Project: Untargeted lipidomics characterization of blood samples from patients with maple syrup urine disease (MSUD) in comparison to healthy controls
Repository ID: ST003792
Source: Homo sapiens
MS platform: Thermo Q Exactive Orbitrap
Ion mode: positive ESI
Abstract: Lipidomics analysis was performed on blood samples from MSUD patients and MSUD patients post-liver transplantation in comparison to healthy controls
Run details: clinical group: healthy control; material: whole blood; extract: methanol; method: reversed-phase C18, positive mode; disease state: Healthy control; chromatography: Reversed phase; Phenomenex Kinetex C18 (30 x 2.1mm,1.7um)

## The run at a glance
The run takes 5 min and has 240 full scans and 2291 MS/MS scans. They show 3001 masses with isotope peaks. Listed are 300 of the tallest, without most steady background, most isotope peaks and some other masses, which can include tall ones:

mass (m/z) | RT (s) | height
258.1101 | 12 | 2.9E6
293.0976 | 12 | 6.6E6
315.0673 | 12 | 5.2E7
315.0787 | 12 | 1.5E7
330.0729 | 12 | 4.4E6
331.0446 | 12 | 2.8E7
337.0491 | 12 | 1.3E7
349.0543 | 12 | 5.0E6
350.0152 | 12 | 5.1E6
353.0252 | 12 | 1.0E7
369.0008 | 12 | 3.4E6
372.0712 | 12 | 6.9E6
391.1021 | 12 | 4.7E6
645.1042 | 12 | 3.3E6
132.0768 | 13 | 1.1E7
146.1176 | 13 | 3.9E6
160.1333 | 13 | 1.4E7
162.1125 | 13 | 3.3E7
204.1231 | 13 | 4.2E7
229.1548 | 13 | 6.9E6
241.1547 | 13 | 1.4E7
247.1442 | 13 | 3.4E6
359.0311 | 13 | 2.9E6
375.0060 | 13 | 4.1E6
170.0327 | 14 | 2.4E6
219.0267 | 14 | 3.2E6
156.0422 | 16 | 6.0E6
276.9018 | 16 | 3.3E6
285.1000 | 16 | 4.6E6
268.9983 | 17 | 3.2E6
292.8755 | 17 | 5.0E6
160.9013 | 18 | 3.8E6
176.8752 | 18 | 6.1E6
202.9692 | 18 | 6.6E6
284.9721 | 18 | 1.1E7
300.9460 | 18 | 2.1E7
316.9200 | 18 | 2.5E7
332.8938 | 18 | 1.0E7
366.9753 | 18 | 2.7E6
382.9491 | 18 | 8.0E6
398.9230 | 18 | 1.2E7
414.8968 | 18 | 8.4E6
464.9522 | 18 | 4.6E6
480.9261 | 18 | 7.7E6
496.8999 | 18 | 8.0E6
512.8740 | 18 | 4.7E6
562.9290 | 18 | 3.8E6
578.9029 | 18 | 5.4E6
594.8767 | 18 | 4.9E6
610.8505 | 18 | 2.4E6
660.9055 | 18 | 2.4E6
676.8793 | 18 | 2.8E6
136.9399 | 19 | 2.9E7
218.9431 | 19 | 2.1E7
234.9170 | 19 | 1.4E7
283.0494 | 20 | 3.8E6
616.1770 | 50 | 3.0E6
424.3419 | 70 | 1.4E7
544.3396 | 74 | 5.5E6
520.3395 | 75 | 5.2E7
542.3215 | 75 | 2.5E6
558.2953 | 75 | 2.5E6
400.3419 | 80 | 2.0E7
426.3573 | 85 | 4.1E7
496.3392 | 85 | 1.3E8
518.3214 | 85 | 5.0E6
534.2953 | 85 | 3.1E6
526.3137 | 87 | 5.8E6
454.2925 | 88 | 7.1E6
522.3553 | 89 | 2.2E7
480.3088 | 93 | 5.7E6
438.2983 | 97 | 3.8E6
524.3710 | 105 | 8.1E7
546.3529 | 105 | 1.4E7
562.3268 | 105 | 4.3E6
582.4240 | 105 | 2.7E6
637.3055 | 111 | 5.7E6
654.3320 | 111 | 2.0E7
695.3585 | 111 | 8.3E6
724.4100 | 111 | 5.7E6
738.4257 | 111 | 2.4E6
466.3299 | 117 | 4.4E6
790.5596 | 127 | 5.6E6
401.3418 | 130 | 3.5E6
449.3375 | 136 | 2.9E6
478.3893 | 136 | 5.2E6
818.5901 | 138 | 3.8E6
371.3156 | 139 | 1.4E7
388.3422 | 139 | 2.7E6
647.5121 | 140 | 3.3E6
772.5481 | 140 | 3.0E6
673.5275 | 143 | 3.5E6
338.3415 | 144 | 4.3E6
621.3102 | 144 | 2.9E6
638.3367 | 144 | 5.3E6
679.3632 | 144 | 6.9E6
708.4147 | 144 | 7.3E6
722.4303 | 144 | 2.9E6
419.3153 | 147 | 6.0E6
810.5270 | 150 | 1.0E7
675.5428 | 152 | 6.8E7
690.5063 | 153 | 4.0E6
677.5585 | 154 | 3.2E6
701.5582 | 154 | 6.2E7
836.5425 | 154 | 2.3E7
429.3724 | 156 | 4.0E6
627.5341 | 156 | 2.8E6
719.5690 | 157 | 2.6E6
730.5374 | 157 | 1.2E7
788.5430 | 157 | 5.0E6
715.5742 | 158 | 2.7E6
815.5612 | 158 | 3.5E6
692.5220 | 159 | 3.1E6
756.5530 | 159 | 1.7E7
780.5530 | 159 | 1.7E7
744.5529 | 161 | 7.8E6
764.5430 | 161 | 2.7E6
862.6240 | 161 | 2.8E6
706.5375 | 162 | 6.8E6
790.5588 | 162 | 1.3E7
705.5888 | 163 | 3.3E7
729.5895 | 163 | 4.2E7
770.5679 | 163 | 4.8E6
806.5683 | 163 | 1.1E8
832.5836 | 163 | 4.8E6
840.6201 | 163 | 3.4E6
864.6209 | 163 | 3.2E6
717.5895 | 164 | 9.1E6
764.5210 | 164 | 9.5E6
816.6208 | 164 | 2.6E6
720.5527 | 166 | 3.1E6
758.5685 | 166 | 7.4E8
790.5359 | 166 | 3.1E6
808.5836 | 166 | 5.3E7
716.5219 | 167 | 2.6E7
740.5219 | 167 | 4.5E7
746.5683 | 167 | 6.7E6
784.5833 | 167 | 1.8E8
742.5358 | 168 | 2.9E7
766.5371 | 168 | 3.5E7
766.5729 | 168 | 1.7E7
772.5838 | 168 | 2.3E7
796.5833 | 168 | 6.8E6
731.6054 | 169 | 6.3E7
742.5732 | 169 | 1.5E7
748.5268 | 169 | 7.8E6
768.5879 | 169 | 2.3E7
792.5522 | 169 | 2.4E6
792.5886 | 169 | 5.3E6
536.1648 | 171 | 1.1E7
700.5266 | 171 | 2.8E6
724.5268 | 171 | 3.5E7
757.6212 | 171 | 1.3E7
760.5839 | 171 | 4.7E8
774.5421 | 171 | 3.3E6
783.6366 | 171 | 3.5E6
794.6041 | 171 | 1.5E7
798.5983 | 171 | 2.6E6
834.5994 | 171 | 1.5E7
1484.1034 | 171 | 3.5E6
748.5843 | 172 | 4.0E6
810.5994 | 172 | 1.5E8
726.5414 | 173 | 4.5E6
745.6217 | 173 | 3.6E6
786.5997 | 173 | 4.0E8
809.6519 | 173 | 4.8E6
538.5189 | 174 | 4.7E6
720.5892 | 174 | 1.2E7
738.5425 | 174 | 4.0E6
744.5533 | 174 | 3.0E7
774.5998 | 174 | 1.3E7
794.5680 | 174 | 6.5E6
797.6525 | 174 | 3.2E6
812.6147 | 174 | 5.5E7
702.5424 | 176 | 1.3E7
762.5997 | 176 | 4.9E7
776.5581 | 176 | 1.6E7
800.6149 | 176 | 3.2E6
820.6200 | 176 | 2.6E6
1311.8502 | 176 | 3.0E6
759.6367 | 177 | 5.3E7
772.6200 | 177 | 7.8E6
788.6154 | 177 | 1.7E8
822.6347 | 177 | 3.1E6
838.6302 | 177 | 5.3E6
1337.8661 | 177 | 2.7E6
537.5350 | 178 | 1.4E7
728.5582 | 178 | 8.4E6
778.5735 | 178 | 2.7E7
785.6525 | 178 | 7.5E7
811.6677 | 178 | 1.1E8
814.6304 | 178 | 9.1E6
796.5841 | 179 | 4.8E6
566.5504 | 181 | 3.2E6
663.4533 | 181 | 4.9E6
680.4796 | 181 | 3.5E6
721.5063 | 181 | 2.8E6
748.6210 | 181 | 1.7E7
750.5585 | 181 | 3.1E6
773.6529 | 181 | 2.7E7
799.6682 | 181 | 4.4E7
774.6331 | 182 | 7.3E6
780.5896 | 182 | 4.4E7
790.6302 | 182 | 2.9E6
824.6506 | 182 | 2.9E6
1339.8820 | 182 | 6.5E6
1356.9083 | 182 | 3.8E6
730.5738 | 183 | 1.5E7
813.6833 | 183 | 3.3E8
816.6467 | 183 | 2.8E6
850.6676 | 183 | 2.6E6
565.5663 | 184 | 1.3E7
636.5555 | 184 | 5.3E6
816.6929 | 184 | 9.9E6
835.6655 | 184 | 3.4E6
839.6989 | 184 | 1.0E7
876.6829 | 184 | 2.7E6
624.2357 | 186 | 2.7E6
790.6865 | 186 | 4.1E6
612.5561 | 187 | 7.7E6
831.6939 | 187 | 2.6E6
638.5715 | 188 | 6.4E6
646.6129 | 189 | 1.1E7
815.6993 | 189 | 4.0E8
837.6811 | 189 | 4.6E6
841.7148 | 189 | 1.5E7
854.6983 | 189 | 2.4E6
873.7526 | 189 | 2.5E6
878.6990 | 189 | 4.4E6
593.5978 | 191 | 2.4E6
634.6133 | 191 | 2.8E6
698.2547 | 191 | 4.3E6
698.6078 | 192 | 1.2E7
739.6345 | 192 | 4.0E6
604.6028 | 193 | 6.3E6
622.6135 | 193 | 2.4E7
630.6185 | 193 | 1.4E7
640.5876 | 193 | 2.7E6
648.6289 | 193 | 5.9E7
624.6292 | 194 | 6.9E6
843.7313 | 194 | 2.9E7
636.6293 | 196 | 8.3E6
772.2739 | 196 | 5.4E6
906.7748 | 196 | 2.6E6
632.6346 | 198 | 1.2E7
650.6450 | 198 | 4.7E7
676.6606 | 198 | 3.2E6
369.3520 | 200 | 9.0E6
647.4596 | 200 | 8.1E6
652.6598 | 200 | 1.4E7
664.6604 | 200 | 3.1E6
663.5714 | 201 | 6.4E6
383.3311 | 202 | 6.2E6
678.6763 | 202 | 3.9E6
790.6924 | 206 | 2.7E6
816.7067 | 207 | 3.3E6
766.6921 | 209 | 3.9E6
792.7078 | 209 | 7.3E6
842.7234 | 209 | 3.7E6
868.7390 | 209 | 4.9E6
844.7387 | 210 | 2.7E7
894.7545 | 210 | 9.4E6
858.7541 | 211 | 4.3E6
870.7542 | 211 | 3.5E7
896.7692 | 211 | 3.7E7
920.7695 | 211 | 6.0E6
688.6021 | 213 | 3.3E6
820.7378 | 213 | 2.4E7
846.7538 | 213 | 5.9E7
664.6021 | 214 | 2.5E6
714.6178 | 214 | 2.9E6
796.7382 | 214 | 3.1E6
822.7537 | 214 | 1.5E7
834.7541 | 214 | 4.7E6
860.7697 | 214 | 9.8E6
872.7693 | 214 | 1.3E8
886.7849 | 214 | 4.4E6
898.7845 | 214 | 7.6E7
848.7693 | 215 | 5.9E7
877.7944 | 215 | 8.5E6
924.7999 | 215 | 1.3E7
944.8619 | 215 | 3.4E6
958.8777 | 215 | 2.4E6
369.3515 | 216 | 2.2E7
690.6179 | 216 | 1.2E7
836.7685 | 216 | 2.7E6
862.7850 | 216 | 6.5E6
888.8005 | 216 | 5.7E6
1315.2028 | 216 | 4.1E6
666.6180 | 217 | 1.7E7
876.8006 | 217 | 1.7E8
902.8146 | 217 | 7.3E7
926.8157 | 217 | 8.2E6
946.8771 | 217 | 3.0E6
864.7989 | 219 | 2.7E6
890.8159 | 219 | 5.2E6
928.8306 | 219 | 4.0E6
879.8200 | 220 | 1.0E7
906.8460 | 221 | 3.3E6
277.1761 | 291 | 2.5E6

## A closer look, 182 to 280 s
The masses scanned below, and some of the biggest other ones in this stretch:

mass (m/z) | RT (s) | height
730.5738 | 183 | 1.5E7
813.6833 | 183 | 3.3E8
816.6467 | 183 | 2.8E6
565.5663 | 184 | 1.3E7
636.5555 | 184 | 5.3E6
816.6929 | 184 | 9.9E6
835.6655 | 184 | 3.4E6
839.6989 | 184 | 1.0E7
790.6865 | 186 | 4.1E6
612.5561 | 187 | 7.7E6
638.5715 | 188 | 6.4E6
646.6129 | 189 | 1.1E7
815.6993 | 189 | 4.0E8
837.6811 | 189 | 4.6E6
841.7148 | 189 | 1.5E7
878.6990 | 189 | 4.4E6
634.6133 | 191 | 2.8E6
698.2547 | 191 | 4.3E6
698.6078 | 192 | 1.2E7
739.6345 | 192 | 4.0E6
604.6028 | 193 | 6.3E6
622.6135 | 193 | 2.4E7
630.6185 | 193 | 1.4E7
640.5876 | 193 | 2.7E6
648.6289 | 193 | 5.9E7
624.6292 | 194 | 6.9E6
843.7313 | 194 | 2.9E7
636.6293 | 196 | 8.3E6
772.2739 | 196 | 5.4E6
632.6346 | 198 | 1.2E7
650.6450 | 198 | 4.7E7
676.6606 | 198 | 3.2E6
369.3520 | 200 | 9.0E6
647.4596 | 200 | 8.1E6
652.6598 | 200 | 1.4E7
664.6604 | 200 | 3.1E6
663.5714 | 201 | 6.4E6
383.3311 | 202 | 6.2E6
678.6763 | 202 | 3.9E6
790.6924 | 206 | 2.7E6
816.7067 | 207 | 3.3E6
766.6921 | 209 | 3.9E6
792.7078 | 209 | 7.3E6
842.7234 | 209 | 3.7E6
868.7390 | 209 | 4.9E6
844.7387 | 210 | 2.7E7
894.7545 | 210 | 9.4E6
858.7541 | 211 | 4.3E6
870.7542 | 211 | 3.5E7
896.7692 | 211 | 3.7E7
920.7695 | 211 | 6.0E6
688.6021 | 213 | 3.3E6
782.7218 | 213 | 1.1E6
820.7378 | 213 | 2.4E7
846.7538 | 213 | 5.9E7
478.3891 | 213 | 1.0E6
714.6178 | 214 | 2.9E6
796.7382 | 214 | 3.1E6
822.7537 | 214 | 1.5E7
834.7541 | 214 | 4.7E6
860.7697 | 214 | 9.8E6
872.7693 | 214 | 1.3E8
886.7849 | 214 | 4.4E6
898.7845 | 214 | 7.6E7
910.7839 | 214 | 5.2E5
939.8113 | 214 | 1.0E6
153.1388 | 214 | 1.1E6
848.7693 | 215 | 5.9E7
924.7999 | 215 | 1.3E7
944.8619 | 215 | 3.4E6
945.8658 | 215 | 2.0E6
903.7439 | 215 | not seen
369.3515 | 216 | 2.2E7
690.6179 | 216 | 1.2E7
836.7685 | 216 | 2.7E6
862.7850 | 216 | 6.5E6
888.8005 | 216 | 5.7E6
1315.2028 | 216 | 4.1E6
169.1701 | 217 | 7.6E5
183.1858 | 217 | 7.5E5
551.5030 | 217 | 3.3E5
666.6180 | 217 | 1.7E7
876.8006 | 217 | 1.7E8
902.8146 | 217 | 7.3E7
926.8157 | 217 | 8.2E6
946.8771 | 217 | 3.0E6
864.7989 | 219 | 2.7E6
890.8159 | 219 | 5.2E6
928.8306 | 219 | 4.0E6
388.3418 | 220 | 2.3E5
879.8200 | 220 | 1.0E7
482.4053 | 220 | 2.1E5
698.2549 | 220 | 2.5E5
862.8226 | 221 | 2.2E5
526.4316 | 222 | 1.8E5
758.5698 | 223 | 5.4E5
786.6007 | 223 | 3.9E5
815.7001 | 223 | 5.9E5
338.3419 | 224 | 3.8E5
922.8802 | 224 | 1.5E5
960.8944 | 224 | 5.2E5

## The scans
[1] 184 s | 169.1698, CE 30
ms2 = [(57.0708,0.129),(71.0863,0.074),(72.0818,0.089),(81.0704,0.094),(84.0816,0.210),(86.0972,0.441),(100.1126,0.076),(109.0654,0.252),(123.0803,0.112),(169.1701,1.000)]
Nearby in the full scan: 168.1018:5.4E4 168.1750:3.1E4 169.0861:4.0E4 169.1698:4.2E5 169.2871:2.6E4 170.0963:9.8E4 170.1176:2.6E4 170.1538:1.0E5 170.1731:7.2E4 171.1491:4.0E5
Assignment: C10H21N2+; most likely C10H20N2 as [M+H]+. No structure assigned. Estimated probability 0.73.
Annotated peaks:
- 57.0708 C4H9+
- 71.0863 C5H11+ (C5H10N2 lost)
- 72.0818 C4H10N+ (C6H11N lost)
- 81.0704 C6H9+ (C4H12N2 lost)
- 84.0816 C5H10N+ (C5H11N lost)
- 86.0972 C5H12N+ (C5H9N lost)
- 100.1126 C6H14N+ (C4H7N lost)
- 169.1701 C10H21N2+ (precursor)

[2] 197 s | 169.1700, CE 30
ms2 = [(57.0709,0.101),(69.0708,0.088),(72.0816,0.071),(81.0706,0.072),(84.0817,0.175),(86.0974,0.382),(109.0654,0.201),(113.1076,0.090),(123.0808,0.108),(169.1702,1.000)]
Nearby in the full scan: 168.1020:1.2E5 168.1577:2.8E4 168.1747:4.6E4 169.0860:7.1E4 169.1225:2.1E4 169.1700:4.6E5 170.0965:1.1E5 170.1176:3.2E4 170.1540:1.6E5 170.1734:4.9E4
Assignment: C10H21N2+; most likely C10H20N2 as [M+H]+. No structure assigned. Estimated probability 0.73.
Annotated peaks:
- 57.0709 C4H9+
- 69.0708 C5H9+
- 72.0816 C4H10N+ (C6H11N lost)
- 81.0706 C6H9+ (C4H12N2 lost)
- 84.0817 C5H10N+ (C5H11N lost)
- 86.0974 C5H12N+ (C5H9N lost)
- 113.1076 C6H13N2+ (C4H8 lost)
- 169.1702 C10H21N2+ (precursor)

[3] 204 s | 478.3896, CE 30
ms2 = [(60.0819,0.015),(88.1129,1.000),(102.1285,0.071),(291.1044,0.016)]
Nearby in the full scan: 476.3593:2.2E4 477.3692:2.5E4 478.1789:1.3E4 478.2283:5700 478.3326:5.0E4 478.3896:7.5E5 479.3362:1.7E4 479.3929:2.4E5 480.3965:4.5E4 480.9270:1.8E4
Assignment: Best ion formula, uncertain: C29H52NO4+. Estimated probability 0.87. Class: Steroids and steroid derivatives.
Annotated peaks:
- 88.1129 C5H14N+
- 102.1285 C6H16N+

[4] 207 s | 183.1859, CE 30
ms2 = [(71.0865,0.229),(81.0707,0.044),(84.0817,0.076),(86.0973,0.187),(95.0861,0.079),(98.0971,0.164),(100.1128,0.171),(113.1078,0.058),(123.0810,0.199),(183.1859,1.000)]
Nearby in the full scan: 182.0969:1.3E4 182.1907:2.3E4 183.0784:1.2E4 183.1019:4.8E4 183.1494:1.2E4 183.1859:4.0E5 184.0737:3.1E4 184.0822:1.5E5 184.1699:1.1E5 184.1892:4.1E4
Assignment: Ion formula C11H23N2+; adduct and structure open. Estimated probability 0.95.
Chance of each structure for C11H22N2 [M+H]+:
- N,N'-dipentylmethanediimine, CCCCCN=C=NCCCCC: 0.10
- not listed: 0.90
Annotated peaks:
- 71.0865 C5H11+
- 81.0707 C6H9+
- 84.0817 C5H10N+ (C6H13N lost)
- 86.0973 C5H12N+ (C6H11N lost)
- 95.0861 C7H11+ (C4H12N2 lost)
- 98.0971 C6H12N+ (C5H11N lost)
- 100.1128 C6H14N+ (C5H9N lost)
- 113.1078 C6H13N2+ (C5H10 lost)
- 183.1859 C11H23N2+ (precursor)

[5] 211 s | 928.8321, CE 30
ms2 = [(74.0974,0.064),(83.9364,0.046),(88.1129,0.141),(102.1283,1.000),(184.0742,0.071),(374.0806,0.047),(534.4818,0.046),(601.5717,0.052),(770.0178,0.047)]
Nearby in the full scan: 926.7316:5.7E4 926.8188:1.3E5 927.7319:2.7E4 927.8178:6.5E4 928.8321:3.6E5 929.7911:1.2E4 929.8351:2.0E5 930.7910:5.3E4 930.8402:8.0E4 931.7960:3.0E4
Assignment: Best ion formula, uncertain: C59H110NO6+. A better scan would help confirm this. Estimated probability 0.69.

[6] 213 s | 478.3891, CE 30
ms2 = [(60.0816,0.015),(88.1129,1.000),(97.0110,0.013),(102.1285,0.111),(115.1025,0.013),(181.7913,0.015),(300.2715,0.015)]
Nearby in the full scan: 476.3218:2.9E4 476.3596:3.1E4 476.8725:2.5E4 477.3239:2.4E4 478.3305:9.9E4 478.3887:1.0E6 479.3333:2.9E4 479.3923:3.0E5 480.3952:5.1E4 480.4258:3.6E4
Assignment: Best ion formula, uncertain: C29H52NO4+. Estimated probability 0.83. Class: Steroids and steroid derivatives.
Annotated peaks:
- 88.1129 C5H14N+
- 102.1285 C6H16N+

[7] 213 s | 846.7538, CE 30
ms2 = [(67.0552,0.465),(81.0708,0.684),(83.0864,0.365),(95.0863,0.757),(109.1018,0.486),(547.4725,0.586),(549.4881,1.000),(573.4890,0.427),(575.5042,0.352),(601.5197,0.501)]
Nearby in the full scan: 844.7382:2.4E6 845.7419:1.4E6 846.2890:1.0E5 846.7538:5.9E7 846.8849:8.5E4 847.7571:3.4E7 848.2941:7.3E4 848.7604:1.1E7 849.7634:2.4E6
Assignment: Level 3: TG 50:3 | C53H96O6 | [M+NH4]+. Only the total of carbons and double bonds is known.
Annotated peaks:
- 67.0552 C5H7+
- 81.0708 C6H9+
- 83.0864 C6H11+
- 95.0863 C7H11+
- 109.1018 C8H13+
- 573.4890 C37H65O4+

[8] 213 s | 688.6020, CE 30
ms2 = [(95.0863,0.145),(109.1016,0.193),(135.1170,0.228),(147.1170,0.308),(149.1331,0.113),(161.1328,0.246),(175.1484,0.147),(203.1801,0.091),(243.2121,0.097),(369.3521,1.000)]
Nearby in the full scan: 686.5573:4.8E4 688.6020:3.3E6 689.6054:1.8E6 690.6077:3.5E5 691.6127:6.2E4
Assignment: Fragments are those of a cholesteryl ester. Mass fits CE 20:5, C47H74O2, as [M+NH4]+. Double-bond position and branching are not determined.
Annotated peaks:
- 95.0863 C7H11+
- 109.1016 C8H13+
- 135.1170 C10H15+
- 147.1170 C11H15+
- 149.1331 C11H17+
- 161.1328 C12H17+
- 175.1484 C13H19+
- 203.1801 C15H23+
- 243.2121 C18H27+
- 369.3521 C27H45+

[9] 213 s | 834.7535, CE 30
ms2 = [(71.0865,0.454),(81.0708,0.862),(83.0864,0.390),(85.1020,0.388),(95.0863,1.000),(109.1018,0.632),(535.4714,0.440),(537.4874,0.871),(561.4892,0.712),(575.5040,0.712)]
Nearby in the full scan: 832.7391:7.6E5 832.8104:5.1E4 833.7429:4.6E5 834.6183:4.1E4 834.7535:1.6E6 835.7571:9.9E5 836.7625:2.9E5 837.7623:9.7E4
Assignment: Level 3: TG 49:2 | C52H96O6 | [M+NH4]+.
Annotated peaks:
- 71.0865 C5H11+
- 81.0708 C6H9+
- 83.0864 C6H11+
- 85.1020 C6H13+
- 95.0863 C7H11+
- 109.1018 C8H13+
- 561.4892 C36H65O4+

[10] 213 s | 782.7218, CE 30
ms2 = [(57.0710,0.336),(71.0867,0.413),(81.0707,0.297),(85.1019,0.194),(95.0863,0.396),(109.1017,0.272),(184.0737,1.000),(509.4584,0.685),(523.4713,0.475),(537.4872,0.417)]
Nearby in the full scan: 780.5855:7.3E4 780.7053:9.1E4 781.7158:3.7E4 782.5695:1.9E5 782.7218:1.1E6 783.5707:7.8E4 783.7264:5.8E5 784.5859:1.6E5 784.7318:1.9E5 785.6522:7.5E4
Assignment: triacylglycerol; TG 45:0; C48H92O6; [M+NH4]+.
Annotated peaks:
- 57.0710 C4H9+
- 71.0867 C5H11+
- 81.0707 C6H9+
- 85.1019 C6H13+
- 95.0863 C7H11+
- 109.1017 C8H13+
- 509.4584 C32H61O4+

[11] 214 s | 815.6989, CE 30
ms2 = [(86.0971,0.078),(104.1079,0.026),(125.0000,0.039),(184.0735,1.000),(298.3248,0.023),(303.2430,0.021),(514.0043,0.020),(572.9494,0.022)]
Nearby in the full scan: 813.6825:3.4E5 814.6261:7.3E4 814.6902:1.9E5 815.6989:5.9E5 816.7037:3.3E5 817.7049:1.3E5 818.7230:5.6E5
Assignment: Level 3: SM 42:1;O2 | C47H95N2O6P | [M+H]+.
Annotated peaks:
- 86.0971 C5H12N+
- 184.0735 C5H15NO4P+

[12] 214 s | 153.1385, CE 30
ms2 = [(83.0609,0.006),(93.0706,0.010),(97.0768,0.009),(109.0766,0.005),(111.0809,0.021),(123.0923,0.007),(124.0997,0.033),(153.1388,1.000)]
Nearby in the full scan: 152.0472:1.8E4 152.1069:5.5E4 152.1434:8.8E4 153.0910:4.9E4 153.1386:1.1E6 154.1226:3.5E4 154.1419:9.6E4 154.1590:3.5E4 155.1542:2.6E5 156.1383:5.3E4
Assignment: Ion formula C9H17N2+; adduct and structure open. Estimated probability 0.97.
Annotated peaks:
- 83.0609 C4H7N2+ (C5H10 lost)
- 93.0706 C7H9+ (C2H8N2 lost)
- 97.0768 C5H9N2+ (C4H8 lost)
- 109.0766 C6H9N2+ (C3H8 lost)
- 123.0923 C7H11N2+ (C2H6 lost)
- 153.1388 C9H17N2+ (precursor)

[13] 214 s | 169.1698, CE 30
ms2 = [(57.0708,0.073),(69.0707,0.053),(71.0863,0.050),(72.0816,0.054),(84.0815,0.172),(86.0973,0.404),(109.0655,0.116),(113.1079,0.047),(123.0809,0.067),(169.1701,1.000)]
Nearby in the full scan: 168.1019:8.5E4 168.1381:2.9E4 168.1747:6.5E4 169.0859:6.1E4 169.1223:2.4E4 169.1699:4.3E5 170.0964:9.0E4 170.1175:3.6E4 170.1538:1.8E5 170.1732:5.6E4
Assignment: C10H21N2+; most likely C10H20N2 as [M+H]+. No structure assigned. Estimated probability 0.73.
Annotated peaks:
- 57.0708 C4H9+
- 69.0707 C5H9+
- 71.0863 C5H11+ (C5H10N2 lost)
- 72.0816 C4H10N+ (C6H11N lost)
- 84.0815 C5H10N+ (C5H11N lost)
- 86.0973 C5H12N+ (C5H9N lost)
- 113.1079 C6H13N2+ (C4H8 lost)
- 169.1701 C10H21N2+ (precursor)

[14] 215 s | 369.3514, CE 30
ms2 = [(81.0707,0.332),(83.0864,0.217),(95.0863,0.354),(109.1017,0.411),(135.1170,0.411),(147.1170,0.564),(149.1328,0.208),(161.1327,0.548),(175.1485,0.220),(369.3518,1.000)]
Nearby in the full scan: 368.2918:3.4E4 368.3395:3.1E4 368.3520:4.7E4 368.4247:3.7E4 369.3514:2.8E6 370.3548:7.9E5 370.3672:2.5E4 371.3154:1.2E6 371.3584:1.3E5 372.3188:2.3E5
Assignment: Ion formula C27H45+; adduct and structure open. Estimated probability 1.00. Class: Steroids and steroid derivatives. Possibly formed in the source.
Annotated peaks:
- 81.0707 C6H9+
- 83.0864 C6H11+
- 95.0863 C7H11+
- 109.1017 C8H13+
- 135.1170 C10H15+
- 147.1170 C11H15+
- 149.1328 C11H17+
- 161.1327 C12H17+
- 175.1485 C13H19+
- 369.3518 C27H45+ (precursor)

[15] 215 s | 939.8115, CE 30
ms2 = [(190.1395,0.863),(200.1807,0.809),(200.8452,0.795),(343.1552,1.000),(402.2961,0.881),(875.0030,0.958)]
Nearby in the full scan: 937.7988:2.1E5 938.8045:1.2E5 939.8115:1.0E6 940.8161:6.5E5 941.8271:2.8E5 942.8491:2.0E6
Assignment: Ion formula C59H107N2O6+; adduct and structure open. Another ion of the same compound would help confirm this. Much of the strong signal is not assigned to this ion.

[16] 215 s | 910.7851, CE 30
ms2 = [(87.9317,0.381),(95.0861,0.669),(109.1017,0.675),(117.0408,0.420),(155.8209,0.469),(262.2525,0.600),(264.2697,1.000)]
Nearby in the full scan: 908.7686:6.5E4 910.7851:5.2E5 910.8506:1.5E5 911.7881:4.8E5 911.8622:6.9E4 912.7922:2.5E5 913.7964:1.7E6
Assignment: Best ion formula, uncertain: C58H104NO6+. Estimated probability 0.85. Class: Glycerolipids.
Annotated peaks:
- 95.0861 C7H11+
- 109.1017 C8H13+
- 264.2697 C18H34N+

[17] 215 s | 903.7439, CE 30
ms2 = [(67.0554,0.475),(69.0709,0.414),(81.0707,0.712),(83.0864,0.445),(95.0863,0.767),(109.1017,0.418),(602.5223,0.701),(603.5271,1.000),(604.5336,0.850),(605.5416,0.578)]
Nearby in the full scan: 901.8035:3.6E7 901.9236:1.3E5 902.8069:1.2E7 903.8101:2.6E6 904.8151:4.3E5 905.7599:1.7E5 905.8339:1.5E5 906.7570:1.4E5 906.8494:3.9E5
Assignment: Best ion formula, uncertain: C57H100NaO6+. Estimated probability 0.75.
Annotated peaks:
- 67.0554 C5H7+
- 69.0709 C5H9+
- 81.0707 C6H9+
- 83.0864 C6H11+
- 95.0863 C7H11+
- 109.1017 C8H13+

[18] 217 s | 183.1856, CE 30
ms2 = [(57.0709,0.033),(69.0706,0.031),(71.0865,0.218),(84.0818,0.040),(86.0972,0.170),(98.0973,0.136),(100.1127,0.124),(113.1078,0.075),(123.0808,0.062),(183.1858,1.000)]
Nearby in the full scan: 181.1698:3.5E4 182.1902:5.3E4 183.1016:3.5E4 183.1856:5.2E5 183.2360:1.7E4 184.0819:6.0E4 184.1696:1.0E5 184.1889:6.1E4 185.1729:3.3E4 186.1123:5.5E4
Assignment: Ion formula C11H23N2+; adduct and structure open. Estimated probability 0.95.
Chance of each structure for C11H22N2 [M+H]+:
- N,N'-dipentylmethanediimine, CCCCCN=C=NCCCCC: 0.10
- not listed: 0.90
Annotated peaks:
- 57.0709 C4H9+
- 69.0706 C5H9+
- 71.0865 C5H11+
- 84.0818 C5H10N+ (C6H13N lost)
- 86.0972 C5H12N+ (C6H11N lost)
- 98.0973 C6H12N+ (C5H11N lost)
- 100.1127 C6H14N+ (C5H9N lost)
- 113.1078 C6H13N2+ (C5H10 lost)
- 183.1858 C11H23N2+ (precursor)

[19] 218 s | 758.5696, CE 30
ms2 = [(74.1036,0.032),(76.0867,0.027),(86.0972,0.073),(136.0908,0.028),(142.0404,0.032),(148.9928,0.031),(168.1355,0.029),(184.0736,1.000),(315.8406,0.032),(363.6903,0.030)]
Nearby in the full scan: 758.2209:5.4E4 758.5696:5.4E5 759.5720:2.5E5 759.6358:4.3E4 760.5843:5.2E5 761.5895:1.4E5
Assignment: phosphatidylcholine; PC 34:2; C42H80NO8P; [M+H]+. Only the total of carbons and double bonds is known.
Annotated peaks:
- 86.0972 C5H12N+
- 184.0736 C5H15NO4P+

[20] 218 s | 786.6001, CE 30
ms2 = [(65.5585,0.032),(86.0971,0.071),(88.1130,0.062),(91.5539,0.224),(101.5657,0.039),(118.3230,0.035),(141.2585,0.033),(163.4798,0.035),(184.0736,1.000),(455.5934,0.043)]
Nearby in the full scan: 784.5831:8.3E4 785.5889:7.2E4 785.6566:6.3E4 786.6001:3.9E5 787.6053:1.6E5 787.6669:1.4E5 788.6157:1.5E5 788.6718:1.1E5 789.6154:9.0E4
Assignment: Ion formula C44H85NO8P+; adduct and structure open. Estimated probability 1.00. Class: Glycerophospholipids.
Annotated peaks:
- 86.0971 C5H12N+
- 88.1130 C5H14N+
- 184.0736 C5H15NO4P+

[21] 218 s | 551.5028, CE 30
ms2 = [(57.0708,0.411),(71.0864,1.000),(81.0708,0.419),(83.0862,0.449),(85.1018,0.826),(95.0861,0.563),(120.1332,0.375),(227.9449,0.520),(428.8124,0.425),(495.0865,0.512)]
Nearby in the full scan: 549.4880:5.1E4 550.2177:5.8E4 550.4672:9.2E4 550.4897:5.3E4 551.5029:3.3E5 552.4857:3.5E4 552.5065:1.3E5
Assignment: Best ion formula, uncertain: C35H67O4+.
Annotated peaks:
- 57.0708 C4H9+
- 71.0864 C5H11+
- 81.0708 C6H9+
- 83.0862 C6H11+
- 85.1018 C6H13+
- 95.0861 C7H11+

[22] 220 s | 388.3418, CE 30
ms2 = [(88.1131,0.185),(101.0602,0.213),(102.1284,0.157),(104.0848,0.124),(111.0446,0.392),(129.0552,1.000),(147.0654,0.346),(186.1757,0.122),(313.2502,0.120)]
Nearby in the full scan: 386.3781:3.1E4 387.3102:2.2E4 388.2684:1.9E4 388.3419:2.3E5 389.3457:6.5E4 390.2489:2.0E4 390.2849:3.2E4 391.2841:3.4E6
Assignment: Ion formula C22H46NO4+; adduct and structure open. Estimated probability 1.00. Class: Fatty Acyls.
Annotated peaks:
- 101.0602 C5H9O2+
- 111.0446 C6H7O2+
- 129.0552 C6H9O3+
- 147.0654 C6H11O4+

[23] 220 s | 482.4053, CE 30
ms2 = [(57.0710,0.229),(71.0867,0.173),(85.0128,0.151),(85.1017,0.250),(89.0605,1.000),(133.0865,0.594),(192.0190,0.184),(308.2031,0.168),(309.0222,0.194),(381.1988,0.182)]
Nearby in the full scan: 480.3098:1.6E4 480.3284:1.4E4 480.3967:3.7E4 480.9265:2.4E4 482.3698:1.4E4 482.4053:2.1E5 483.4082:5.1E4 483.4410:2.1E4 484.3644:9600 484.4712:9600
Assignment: C25H56NO7+; most likely C25H52O7 as [M+NH4]+. No structure assigned. Estimated probability 0.94. Class: Organooxygen compounds.
Annotated peaks:
- 57.0710 C4H9+
- 71.0867 C5H11+
- 85.1017 C6H13+

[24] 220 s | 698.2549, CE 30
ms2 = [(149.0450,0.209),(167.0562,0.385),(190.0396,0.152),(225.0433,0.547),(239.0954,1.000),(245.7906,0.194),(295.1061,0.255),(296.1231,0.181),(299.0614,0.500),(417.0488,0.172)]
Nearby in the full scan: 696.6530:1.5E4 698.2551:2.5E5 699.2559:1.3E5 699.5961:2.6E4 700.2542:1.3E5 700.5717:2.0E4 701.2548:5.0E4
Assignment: Reads as siloxane background ion. Estimated probability 0.95.

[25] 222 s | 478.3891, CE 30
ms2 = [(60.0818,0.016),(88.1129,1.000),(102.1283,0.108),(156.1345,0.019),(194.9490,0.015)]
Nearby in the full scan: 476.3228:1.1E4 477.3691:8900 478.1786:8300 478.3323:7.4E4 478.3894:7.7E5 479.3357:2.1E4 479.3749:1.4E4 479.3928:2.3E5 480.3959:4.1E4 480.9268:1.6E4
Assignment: Best ion formula, uncertain: C29H52NO4+. Estimated probability 0.88. Class: Steroids and steroid derivatives.
Annotated peaks:
- 88.1129 C5H14N+
- 102.1283 C6H16N+

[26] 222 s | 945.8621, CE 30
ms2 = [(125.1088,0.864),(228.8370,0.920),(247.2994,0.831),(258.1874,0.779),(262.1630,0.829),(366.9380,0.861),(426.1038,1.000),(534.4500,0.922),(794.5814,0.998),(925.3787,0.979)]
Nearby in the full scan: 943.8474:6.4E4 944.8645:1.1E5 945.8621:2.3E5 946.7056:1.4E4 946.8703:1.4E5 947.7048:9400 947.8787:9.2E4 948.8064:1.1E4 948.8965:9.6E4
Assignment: Best ion formula, uncertain: C59H113N2O6+. Another ion of the same compound would help confirm this. Much of the strong signal is not assigned to this ion.

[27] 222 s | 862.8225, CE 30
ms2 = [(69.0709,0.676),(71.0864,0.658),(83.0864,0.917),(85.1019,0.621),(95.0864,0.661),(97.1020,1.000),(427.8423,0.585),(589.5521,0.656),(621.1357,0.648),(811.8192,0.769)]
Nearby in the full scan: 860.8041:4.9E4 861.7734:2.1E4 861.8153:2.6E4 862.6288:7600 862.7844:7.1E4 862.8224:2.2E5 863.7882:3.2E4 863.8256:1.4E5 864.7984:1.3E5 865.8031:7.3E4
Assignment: Best ion formula, uncertain: C55H108NO5+.
Annotated peaks:
- 69.0709 C5H9+
- 71.0864 C5H11+
- 83.0864 C6H11+
- 85.1019 C6H13+
- 95.0864 C7H11+
- 97.1020 C7H13+

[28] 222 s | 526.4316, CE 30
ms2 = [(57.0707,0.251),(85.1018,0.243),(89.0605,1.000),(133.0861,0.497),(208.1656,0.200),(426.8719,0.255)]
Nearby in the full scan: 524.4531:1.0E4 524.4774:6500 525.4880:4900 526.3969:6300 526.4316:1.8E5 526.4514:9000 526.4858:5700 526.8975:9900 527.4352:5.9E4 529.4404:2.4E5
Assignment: C27H60NO8+; most likely C27H56O8 as [M+NH4]+. No structure assigned. Estimated probability 0.94. Class: Organooxygen compounds.
Chance of each structure for C27H56O8 [M+NH4]+:
- CCCCCCCCCCCCCOCCOCCOCCOCCOCCOCCOCCO: 0.62
- CC(C)CCCCCCCCCCOCCOCCOCCOCCOCCOCCOCCO: 0.04
- not listed: 0.34
Annotated peaks:
- 57.0707 C4H9+
- 85.1018 C6H13+

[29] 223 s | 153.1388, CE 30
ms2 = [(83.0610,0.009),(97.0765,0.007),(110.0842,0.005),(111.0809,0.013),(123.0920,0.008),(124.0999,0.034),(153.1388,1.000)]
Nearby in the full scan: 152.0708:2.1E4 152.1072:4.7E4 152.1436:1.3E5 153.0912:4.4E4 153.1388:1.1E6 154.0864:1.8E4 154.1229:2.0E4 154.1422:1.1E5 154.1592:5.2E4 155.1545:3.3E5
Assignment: Ion formula C9H17N2+; adduct and structure open. Estimated probability 0.97.
Annotated peaks:
- 83.0610 C4H7N2+ (C5H10 lost)
- 97.0765 C5H9N2+ (C4H8 lost)
- 123.0920 C7H11N2+ (C2H6 lost)
- 153.1388 C9H17N2+ (precursor)

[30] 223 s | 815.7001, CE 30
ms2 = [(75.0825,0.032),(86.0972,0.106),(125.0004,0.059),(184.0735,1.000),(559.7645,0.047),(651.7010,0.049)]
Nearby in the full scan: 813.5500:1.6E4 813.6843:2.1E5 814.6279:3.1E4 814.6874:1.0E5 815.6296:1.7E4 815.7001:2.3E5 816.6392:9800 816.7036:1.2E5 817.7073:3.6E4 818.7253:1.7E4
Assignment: Fragments are those of a sphingomyelin. Mass fits SM 42:1;O2, C47H95N2O6P, as [M+H]+.
Annotated peaks:
- 86.0972 C5H12N+
- 125.0004 C2H6O4P+
- 184.0735 C5H15NO4P+

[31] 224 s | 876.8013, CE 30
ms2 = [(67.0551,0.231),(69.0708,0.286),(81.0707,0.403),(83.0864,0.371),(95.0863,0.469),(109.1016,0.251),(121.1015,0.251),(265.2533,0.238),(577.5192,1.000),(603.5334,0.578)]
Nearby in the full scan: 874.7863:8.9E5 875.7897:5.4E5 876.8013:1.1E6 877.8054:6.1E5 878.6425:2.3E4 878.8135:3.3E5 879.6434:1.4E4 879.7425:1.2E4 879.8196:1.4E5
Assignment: Ion formula C55H106NO6+; adduct and structure open. Estimated probability 1.00. Class: Glycerolipids.
Annotated peaks:
- 67.0551 C5H7+
- 69.0708 C5H9+
- 81.0707 C6H9+
- 83.0864 C6H11+
- 95.0863 C7H11+
- 109.1016 C8H13+
- 121.1015 C9H13+
- 265.2533 C18H33O+

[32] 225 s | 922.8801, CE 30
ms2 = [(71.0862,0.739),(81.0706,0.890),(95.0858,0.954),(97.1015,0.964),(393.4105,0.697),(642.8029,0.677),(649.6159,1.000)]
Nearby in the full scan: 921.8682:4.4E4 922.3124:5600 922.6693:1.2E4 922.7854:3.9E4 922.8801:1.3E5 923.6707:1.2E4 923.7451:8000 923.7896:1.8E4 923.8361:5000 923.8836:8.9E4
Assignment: Best ion formula, uncertain: C58H116NO6+.
Annotated peaks:
- 71.0862 C5H11+
- 81.0706 C6H9+
- 95.0858 C7H11+
- 97.1015 C7H13+
- 393.4105 C27H53O+
- 649.6159 C42H81O4+

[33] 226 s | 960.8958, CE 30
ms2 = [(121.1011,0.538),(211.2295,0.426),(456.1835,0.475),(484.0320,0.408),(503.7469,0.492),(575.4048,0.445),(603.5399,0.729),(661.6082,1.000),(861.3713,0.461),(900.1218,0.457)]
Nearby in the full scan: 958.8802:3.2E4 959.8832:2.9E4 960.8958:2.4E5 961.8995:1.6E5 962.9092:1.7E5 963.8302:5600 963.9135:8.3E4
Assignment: Ion formula C61H118NO6+; adduct and structure open.

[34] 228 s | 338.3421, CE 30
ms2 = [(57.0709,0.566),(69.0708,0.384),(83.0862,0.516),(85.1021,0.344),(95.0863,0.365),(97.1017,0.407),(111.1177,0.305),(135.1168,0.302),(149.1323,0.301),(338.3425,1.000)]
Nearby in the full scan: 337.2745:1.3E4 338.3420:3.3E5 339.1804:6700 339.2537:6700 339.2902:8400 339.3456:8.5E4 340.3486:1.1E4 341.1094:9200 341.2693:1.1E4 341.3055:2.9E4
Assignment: Likely the lipid FA 22:1 amide (C22H43NO, [M+H]+). Estimated probability 0.85.
Annotated peaks:
- 57.0709 C4H9+
- 69.0708 C5H9+
- 83.0862 C6H11+
- 85.1021 C6H13+
- 95.0863 C7H11+
- 97.1017 C7H13+
- 111.1177 C8H15+
- 135.1168 C10H15+
- 338.3425 C22H44NO+ (precursor)

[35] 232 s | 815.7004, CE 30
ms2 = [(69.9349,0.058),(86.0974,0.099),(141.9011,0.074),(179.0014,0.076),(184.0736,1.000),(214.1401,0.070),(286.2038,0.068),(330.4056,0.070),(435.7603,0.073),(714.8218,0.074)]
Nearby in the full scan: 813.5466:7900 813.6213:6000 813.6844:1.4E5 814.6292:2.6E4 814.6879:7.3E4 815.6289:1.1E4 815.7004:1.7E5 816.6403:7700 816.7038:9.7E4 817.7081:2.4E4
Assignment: Lipid: SM 42:1;O2 (C47H95N2O6P, [M+H]+). Only the total of carbons and double bonds is known.
Annotated peaks:
- 86.0974 C5H12N+
- 184.0736 C5H15NO4P+

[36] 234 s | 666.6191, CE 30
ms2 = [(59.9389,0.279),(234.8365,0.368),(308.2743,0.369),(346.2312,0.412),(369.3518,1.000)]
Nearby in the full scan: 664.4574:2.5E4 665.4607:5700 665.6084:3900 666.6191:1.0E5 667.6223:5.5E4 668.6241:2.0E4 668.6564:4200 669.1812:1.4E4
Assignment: CE 18:2, C45H76O2, [M+NH4]+; cholesteryl ester by its class-specific fragments. The chain is known only by its carbons and double bonds.

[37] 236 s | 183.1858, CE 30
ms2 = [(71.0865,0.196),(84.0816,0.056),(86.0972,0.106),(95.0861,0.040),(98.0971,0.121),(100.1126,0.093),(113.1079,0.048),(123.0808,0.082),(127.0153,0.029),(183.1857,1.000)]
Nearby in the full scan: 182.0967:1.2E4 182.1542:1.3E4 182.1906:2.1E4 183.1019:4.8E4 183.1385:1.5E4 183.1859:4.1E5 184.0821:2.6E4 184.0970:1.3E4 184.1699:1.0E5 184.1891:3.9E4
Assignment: Ion formula C11H23N2+; adduct and structure open. Estimated probability 0.95.
Chance of each structure for C11H22N2 [M+H]+:
- N,N'-dipentylmethanediimine, CCCCCN=C=NCCCCC: 0.10
- not listed: 0.90
Annotated peaks:
- 71.0865 C5H11+
- 84.0816 C5H10N+ (C6H13N lost)
- 86.0972 C5H12N+ (C6H11N lost)
- 95.0861 C7H11+ (C4H12N2 lost)
- 98.0971 C6H12N+ (C5H11N lost)
- 100.1126 C6H14N+ (C5H9N lost)
- 113.1079 C6H13N2+ (C5H10 lost)
- 183.1857 C11H23N2+ (precursor)

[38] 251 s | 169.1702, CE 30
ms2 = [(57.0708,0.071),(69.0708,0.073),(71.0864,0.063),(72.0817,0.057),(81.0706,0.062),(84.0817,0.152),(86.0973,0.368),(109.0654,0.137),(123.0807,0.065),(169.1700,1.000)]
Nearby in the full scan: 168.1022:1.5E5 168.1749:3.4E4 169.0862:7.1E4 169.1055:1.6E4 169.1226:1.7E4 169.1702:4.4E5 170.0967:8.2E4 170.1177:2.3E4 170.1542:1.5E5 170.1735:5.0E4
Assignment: C10H21N2+; most likely C10H20N2 as [M+H]+. No structure assigned. Estimated probability 0.73.
Annotated peaks:
- 57.0708 C4H9+
- 69.0708 C5H9+
- 71.0864 C5H11+ (C5H10N2 lost)
- 72.0817 C4H10N+ (C6H11N lost)
- 81.0706 C6H9+ (C4H12N2 lost)
- 84.0817 C5H10N+ (C5H11N lost)
- 86.0973 C5H12N+ (C5H9N lost)
- 169.1700 C10H21N2+ (precursor)

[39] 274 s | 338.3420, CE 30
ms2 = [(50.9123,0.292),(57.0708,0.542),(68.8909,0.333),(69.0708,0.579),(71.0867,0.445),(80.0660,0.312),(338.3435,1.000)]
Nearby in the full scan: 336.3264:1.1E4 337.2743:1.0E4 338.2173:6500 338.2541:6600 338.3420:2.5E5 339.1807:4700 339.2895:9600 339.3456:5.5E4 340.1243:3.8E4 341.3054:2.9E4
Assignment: Best ion formula, uncertain: C22H44NO+. Estimated probability 0.86.
Annotated peaks:
- 57.0708 C4H9+
- 69.0708 C5H9+
- 71.0867 C5H11+
- 338.3435 C22H44NO+ (precursor)

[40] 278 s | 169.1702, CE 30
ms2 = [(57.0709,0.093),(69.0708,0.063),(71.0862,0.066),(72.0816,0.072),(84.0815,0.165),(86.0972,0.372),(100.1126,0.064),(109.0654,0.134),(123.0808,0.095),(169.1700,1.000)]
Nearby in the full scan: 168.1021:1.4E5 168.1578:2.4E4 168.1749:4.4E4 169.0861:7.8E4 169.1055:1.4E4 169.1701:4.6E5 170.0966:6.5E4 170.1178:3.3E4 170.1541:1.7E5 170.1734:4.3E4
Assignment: C10H21N2+; most likely C10H20N2 as [M+H]+. No structure assigned. Estimated probability 0.73.
Annotated peaks:
- 57.0709 C4H9+
- 69.0708 C5H9+
- 71.0862 C5H11+ (C5H10N2 lost)
- 72.0816 C4H10N+ (C6H11N lost)
- 84.0815 C5H10N+ (C5H11N lost)
- 86.0972 C5H12N+ (C5H9N lost)
- 100.1126 C6H14N+ (C4H7N lost)
- 169.1700 C10H21N2+ (precursor)

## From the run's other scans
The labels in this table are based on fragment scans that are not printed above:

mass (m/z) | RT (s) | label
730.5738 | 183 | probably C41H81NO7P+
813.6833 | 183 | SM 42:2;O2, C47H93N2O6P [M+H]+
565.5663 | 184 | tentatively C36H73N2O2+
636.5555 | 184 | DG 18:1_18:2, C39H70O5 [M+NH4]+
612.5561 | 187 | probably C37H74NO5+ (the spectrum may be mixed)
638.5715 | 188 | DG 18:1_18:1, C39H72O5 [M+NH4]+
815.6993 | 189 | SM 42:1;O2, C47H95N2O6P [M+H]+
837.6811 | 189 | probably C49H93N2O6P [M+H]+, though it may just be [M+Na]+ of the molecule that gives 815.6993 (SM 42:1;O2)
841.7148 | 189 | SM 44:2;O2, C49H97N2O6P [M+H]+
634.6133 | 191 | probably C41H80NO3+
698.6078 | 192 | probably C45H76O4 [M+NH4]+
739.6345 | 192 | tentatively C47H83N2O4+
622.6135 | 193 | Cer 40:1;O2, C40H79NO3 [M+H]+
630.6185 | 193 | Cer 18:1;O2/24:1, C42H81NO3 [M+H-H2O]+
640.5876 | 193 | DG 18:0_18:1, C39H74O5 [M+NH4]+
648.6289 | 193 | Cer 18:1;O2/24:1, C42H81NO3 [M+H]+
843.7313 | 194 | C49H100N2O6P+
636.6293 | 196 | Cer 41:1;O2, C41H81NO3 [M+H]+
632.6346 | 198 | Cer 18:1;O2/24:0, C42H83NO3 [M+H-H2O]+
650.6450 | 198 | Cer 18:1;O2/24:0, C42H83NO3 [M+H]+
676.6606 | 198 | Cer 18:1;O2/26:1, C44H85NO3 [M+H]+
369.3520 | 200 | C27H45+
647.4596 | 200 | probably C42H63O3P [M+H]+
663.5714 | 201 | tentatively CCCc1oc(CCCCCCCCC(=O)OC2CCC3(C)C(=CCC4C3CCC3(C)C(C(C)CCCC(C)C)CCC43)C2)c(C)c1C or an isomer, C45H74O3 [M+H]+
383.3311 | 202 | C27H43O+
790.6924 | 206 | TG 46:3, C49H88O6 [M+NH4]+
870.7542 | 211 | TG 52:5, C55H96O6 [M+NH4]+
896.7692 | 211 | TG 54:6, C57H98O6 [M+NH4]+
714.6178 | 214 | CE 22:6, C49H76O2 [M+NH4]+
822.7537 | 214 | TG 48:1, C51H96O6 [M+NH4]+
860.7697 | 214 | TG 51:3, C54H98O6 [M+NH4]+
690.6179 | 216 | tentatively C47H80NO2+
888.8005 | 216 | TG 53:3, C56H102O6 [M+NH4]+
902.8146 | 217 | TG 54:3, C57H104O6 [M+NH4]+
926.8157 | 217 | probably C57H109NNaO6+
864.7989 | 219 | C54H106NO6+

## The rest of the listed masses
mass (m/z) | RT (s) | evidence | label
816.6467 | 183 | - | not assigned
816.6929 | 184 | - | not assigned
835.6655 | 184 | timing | probably [M+Na]+ of the molecule that gives 813.6833 (SM 42:2;O2)
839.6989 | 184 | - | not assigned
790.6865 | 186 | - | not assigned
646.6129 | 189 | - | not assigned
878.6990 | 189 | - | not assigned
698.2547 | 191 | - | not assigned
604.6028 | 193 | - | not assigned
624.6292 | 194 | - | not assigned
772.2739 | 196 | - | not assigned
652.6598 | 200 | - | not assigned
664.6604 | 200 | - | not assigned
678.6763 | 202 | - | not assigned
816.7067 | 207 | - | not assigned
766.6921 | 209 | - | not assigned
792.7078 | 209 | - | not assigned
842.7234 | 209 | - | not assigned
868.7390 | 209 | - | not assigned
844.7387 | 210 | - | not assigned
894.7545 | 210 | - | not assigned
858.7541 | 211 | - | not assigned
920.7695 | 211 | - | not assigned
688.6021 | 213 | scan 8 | CE 20:5, C47H74O2 [M+NH4]+
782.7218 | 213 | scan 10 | TG 45:0, C48H92O6 [M+NH4]+
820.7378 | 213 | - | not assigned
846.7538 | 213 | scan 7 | TG 50:3, C53H96O6 [M+NH4]+
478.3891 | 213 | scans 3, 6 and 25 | tentatively C29H52NO4+
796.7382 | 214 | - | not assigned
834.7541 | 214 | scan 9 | TG 49:2, C52H96O6 [M+NH4]+
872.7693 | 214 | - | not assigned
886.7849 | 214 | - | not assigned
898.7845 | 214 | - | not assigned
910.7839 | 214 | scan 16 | tentatively C58H104NO6+
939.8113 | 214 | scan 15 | probably C59H107N2O6+ (the spectrum may be mixed)
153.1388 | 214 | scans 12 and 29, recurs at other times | C9H17N2+ (perhaps background, or a peak's tail)
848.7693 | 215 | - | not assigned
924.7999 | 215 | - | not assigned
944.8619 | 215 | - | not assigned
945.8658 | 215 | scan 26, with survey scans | probably an isotope peak of 944.8619, and not the ion that its scan alone suggests
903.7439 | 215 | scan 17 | tentatively C57H100NaO6+ (not in the survey scan, so doubtful)
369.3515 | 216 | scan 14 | C27H45+
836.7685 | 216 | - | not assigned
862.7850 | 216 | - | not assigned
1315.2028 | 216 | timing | probably [2M+NH4]+ of the molecule that gives 666.6180 (CE 18:2)
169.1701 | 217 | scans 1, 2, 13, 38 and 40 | probably C10H20N2 [M+H]+
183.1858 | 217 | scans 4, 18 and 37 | C11H23N2+
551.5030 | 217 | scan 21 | tentatively C35H67O4+
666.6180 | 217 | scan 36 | CE 18:2, C45H76O2 [M+NH4]+
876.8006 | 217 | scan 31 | C55H106NO6+
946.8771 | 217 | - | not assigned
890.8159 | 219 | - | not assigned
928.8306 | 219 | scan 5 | tentatively C59H110NO6+
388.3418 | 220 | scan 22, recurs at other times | C22H46NO4+ (perhaps background, or a peak's tail)
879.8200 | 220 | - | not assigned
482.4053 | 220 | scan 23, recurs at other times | probably C25H52O7 [M+NH4]+ (perhaps background, or a peak's tail)
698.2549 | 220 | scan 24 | probably a siloxane background ion
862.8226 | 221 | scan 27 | tentatively C55H108NO5+
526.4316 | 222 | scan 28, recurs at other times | probably C27H56O8 [M+NH4]+ (perhaps background, or a peak's tail)
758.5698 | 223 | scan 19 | PC 34:2, C42H80NO8P [M+H]+
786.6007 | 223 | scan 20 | C44H85NO8P+
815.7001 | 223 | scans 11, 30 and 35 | SM 42:1;O2, C47H95N2O6P [M+H]+
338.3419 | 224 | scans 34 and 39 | likely FA 22:1 amide, C22H43NO [M+H]+, usually a lab contaminant
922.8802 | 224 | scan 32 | tentatively C58H116NO6+
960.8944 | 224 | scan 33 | probably C61H118NO6+

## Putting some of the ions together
- At 183 s, 2 masses probably come from one molecule, SM 42:2;O2 (C47H93N2O6P): 813.6833 [M+H]+ and 835.6655 [M+Na]+.
- At 217 s, 2 masses probably come from one molecule, CE 18:2 (C45H76O2): 666.6180 [M+NH4]+ and 1315.2028 [2M+NH4]+.